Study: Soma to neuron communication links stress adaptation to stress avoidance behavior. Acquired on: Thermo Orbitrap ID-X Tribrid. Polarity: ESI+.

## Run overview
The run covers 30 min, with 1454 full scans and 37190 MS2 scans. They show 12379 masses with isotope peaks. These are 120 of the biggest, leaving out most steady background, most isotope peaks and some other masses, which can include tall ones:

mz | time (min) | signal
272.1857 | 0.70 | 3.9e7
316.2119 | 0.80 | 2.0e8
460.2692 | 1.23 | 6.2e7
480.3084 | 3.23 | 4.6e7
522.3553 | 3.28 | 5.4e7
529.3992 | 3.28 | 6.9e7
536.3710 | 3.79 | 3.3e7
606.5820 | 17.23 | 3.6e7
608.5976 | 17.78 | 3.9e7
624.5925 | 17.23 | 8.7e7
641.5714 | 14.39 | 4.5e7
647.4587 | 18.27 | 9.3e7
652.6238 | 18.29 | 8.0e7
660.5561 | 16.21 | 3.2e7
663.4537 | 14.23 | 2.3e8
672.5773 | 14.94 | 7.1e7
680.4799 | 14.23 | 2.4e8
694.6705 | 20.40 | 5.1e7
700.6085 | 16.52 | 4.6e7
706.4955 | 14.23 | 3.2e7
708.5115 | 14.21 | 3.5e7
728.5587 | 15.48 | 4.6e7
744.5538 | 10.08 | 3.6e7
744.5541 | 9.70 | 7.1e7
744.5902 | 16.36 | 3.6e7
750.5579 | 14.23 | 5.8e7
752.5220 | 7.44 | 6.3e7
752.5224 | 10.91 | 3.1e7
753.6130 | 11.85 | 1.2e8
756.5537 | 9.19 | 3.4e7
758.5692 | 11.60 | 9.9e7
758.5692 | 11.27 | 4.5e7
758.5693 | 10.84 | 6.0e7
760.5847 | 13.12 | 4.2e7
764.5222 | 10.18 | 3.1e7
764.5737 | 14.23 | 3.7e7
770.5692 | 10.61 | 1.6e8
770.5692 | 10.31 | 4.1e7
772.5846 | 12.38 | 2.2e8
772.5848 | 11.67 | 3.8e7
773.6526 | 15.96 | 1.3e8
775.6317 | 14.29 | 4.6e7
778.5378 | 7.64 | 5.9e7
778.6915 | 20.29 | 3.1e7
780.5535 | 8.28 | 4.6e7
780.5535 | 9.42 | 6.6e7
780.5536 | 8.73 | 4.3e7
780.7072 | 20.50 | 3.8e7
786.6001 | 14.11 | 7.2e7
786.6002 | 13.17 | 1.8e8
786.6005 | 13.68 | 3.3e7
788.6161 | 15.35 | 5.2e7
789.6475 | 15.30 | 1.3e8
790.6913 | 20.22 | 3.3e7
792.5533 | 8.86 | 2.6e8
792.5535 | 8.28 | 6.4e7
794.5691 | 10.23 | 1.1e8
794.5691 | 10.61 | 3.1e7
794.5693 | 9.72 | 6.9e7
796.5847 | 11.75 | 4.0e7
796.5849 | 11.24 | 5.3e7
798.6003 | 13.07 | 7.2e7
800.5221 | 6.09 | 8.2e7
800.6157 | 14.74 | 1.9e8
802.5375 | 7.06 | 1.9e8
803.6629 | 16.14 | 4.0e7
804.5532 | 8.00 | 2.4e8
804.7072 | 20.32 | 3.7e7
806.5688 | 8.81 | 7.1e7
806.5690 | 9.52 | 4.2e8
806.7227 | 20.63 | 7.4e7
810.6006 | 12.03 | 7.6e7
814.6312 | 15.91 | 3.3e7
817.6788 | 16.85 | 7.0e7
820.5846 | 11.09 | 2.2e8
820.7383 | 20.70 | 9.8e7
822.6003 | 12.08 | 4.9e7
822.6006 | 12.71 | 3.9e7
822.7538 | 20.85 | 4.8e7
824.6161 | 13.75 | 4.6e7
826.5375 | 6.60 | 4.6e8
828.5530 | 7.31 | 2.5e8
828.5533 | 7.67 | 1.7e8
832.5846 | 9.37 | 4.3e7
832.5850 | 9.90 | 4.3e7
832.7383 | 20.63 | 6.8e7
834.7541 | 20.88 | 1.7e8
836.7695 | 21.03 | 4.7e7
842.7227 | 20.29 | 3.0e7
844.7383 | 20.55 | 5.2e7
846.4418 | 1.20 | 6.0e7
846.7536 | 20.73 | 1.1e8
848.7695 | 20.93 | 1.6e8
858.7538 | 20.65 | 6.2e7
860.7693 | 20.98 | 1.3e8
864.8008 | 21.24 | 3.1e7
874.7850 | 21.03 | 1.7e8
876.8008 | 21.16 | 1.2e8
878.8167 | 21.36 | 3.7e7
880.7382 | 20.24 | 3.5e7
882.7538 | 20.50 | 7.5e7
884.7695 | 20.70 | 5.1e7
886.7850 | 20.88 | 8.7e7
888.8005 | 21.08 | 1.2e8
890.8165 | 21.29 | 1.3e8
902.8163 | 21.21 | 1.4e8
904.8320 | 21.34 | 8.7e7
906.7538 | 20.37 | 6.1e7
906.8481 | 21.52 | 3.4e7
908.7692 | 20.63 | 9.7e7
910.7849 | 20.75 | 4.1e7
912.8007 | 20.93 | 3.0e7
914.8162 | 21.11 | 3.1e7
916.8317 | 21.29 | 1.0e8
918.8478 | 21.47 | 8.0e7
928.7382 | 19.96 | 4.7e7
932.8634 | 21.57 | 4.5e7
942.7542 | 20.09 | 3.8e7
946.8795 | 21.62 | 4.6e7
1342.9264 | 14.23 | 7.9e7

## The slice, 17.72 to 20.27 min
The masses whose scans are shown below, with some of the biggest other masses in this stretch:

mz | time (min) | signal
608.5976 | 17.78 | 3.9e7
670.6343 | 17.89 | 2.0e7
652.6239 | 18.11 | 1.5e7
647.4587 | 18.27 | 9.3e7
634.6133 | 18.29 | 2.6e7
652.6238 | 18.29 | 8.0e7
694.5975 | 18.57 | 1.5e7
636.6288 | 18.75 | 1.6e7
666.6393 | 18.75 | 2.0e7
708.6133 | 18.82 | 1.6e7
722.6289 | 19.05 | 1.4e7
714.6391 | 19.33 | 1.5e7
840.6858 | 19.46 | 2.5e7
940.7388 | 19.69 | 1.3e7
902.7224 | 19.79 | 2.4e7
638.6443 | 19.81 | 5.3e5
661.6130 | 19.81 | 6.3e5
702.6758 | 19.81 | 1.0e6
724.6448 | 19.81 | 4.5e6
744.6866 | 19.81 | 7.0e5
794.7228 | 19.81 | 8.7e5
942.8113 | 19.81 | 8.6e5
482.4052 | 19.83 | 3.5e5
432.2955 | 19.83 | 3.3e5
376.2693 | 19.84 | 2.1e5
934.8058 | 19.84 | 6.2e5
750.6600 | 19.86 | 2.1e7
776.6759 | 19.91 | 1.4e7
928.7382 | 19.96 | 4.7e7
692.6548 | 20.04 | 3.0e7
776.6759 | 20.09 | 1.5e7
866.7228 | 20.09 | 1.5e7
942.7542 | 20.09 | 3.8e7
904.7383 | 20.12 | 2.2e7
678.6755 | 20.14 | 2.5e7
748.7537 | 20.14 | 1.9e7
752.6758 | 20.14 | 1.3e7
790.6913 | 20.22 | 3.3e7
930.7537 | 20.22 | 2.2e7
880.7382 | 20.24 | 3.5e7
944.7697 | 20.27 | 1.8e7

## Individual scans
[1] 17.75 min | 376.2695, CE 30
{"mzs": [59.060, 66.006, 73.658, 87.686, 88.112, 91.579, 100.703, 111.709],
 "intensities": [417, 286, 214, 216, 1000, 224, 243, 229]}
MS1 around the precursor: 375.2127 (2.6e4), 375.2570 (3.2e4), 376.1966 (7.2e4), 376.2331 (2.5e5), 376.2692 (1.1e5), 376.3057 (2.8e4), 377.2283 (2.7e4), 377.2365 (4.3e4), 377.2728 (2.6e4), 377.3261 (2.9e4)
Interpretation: Tentative composition C19H38NO6+. A better scan would help confirm this. Some main peaks are unassigned, so the spectrum may be mixed. The spectrum may be mixed.

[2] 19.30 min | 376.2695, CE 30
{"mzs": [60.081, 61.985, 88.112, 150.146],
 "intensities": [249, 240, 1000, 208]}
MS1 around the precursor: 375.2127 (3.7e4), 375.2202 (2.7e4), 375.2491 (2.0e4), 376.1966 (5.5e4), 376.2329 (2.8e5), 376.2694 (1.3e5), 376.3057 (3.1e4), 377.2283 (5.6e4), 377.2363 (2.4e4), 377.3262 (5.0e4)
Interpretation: Tentative composition C19H38NO6+. A better scan would help confirm this. Confidence 0.88. The spectrum may be mixed.

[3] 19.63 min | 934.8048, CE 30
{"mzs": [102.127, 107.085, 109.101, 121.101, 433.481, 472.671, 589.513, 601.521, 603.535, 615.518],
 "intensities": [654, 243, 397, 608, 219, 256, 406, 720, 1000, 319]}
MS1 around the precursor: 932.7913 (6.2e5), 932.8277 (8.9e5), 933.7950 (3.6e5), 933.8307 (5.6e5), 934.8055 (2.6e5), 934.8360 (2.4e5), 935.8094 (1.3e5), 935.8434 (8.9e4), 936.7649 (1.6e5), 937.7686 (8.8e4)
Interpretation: Small ions: 121.101 C9H13+, 109.101 C8H13+, 107.085 C8H11+, 102.127 C6H16N+.

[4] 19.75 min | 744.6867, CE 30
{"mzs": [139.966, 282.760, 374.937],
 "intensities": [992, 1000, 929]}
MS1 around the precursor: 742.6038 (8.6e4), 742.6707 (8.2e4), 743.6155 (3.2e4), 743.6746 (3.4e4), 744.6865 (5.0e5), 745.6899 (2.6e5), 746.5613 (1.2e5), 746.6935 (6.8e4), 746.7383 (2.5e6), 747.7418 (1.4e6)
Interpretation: Tentative composition C48H90NO4+. A better scan would help confirm this. Some main peaks are unassigned, so the spectrum may be mixed.

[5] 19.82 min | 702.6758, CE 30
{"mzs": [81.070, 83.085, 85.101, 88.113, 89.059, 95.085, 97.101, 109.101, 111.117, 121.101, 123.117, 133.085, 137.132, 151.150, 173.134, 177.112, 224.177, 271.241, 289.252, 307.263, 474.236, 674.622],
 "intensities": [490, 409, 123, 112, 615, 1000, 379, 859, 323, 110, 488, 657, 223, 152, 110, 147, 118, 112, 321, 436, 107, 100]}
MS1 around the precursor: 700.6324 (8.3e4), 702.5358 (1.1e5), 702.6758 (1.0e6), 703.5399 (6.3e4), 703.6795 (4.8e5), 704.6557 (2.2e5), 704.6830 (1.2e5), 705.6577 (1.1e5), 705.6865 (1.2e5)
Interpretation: Small ions: 133.085 C6H13O3+, 109.101 C8H13+, 95.085 C7H11+, 89.059 C4H9O2+, 81.070 C6H9+. Possible markers: 133.085 (polyethylene glycol unit), 89.059 (polyethylene glycol unit).

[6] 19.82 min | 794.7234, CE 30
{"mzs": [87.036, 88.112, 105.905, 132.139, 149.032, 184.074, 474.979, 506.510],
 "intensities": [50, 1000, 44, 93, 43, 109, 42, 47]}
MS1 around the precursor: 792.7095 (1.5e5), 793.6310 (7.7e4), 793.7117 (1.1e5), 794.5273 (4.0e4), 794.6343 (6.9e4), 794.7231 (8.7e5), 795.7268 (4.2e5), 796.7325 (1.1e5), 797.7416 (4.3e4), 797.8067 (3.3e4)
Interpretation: Tentative composition C49H96NO6+. Confidence 0.53.

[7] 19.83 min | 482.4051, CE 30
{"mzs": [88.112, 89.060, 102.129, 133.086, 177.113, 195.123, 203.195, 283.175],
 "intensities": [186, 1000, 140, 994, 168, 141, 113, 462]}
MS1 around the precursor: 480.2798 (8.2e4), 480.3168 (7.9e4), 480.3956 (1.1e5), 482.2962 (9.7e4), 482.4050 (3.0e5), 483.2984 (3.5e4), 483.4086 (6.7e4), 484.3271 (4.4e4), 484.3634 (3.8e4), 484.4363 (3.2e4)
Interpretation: C25H56NO7+; most likely C25H52O7 as [M+NH4]+. No structure assigned. Confidence 0.93.
Chance of each structure for C25H52O7 [M+NH4]+: CCCCCCCCCCCCCOCCOCCOCCOCCOCCOCCO 28%; CCCCCCCCCCCC(C)OCCOCCOCCOCCOCCOCCO (in silico) 6%; not listed 66%

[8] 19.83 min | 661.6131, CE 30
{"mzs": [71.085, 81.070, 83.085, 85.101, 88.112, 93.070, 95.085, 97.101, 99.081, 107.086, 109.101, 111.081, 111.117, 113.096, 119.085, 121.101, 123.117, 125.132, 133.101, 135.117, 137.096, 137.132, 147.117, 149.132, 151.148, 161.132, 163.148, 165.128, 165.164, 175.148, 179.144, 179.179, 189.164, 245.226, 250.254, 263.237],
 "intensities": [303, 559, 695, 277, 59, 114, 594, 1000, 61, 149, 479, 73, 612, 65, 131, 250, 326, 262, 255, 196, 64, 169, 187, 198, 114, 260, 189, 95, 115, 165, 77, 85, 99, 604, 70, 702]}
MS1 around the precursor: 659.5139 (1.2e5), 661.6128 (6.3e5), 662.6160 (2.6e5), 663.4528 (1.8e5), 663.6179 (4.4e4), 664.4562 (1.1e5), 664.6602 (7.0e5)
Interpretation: Fragment formulas: 263.237 C18H31O+, 245.226 C18H29+, 111.117 C8H15+, 97.101 C7H13+, 95.085 C7H11+, 83.085 C6H11+. Tentative composition C43H81O4+. Confidence 0.75.

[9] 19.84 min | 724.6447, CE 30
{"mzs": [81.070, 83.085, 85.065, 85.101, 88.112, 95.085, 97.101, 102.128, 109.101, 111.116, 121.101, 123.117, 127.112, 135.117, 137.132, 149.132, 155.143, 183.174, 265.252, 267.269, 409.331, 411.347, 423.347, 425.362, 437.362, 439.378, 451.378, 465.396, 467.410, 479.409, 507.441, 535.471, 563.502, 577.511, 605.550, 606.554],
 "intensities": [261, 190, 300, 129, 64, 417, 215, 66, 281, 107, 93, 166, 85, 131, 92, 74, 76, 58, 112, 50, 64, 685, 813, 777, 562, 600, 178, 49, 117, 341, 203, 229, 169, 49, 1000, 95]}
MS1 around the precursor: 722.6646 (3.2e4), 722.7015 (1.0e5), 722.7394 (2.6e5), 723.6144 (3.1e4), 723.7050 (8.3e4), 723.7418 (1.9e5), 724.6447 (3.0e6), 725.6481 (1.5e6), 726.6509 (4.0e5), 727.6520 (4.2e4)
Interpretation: Fragment formulas: 605.550 C39H73O4+, 425.362 C26H49O4+, 423.347 C26H47O4+, 411.347 C25H47O4+. Level 3: TG 41:1 | C44H82O6 | [M+NH4]+.

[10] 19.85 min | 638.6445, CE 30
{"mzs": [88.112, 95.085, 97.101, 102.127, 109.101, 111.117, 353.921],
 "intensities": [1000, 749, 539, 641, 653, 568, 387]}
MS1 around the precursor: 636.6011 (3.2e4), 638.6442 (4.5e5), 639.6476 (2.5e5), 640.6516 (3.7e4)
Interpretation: Tentative composition C41H84NO3+. Confidence 0.51.

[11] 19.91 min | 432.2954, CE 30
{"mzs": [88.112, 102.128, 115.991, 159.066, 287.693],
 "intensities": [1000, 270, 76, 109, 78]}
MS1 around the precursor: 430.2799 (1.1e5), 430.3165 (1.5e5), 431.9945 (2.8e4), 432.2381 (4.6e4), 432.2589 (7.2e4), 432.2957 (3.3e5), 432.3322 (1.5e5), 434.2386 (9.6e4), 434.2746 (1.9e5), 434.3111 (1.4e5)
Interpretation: Fragment formulas: 159.066 C7H11O4+, 102.128 C6H16N+, 88.112 C5H14N+. Tentative composition C22H42NO7+. Confidence 0.72.
Chance of each structure for C22H38O7 [M+NH4]+: Ascorbyl palmitate, CCCCCCCCCCCCCCCC(=O)OCC(O)C1OC(=O)C(O)=C1O 14%; not listed 86%

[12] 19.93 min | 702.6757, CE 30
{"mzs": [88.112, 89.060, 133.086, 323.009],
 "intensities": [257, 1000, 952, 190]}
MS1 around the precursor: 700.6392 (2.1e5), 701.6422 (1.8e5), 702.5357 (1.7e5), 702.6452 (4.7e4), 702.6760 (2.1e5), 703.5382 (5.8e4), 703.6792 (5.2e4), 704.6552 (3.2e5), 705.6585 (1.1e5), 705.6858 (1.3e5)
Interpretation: Likely the lipid Cer 44:0;O2 (C44H89NO3, [M+Na]+). This ion alone may not settle the call. Confidence 0.84. The spectrum may be mixed.

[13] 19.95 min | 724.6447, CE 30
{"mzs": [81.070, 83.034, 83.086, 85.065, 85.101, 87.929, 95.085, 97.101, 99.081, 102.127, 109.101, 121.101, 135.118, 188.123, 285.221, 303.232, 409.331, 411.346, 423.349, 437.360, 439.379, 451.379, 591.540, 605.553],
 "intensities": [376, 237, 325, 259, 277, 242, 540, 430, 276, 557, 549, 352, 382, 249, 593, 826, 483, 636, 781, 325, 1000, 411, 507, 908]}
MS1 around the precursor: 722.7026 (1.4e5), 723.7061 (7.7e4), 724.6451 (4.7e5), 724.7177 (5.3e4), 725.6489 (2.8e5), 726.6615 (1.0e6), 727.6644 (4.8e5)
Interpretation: Assigned product ions: 411.346 C25H47O4+, 303.232 C20H31O2+, 285.221 C20H29O+, 109.101 C8H13+. Ion formula C44H86NO6+; adduct and structure open. Confidence 0.92.

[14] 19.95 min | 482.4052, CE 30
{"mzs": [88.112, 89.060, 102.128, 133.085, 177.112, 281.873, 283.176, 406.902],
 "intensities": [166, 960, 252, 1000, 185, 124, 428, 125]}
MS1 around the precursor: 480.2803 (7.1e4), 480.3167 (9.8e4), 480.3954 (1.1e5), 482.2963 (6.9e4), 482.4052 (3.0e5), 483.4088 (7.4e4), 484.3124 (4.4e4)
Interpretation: Ion formula C25H56NO7+; adduct and structure open. Confidence 0.98.

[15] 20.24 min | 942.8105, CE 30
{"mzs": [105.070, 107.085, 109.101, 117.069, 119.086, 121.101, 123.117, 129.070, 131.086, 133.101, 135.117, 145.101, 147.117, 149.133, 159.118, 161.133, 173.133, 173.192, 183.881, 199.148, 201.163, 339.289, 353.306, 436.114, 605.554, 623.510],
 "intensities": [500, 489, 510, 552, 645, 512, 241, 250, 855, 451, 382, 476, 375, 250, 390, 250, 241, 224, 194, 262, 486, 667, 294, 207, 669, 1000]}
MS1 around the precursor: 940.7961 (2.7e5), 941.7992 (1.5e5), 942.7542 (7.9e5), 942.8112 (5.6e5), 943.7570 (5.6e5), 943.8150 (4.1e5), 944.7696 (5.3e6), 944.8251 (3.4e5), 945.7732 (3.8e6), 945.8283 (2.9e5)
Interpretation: Small ions: 121.101 C9H13+, 119.086 C9H11+, 117.069 C9H9+, 109.101 C8H13+, 105.070 C8H9+. The spectrum may be mixed.

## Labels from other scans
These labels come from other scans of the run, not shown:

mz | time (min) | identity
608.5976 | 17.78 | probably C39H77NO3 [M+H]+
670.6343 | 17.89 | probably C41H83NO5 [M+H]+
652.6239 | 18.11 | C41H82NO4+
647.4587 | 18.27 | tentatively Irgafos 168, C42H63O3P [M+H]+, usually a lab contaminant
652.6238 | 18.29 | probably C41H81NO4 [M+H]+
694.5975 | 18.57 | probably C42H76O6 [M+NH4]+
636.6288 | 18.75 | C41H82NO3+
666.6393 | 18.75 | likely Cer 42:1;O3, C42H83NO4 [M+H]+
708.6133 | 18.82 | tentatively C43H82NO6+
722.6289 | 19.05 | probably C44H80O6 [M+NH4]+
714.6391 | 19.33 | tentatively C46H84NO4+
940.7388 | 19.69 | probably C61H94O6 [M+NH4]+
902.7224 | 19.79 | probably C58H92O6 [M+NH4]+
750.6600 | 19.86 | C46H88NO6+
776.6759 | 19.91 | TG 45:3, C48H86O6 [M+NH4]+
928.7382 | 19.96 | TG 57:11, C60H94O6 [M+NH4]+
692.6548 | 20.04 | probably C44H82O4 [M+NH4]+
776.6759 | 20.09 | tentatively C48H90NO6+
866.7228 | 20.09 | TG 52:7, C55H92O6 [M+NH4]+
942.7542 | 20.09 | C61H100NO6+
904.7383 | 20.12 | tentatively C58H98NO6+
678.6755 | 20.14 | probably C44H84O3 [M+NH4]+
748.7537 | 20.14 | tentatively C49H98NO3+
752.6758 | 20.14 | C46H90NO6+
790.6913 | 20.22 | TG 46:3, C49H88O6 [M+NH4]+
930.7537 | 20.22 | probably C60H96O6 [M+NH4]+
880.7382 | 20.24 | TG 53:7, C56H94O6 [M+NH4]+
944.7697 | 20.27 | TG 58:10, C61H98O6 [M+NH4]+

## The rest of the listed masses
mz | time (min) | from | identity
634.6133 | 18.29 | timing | probably [M+H-H2O]+ of the molecule that gives 652.6238 (C41H81NO4)
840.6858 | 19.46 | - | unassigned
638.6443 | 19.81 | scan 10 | tentatively C41H84NO3+
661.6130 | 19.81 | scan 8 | tentatively C43H81O4+
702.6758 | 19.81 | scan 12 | likely Cer 44:0;O2, C44H89NO3 [M+Na]+ (the spectrum may be mixed)
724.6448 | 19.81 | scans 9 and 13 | TG 41:1, C44H82O6 [M+NH4]+
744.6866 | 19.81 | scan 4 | tentatively C48H90NO4+ (the spectrum may be mixed)
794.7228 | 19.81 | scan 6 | tentatively C49H96NO6+
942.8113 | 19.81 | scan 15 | unassigned
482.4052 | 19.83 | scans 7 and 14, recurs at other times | probably C25H52O7 [M+NH4]+ (perhaps background, or a peak's tail)
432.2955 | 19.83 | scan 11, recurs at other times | tentatively C22H42NO7+ (perhaps background, or a peak's tail)
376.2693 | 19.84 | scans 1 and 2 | tentatively C19H38NO6+ (the spectrum may be mixed)
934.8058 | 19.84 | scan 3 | unassigned

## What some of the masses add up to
- At 18.29 min, 2 masses probably come from one molecule, C41H81NO4: 652.6238 [M+H]+ and 634.6133 [M+H-H2O]+.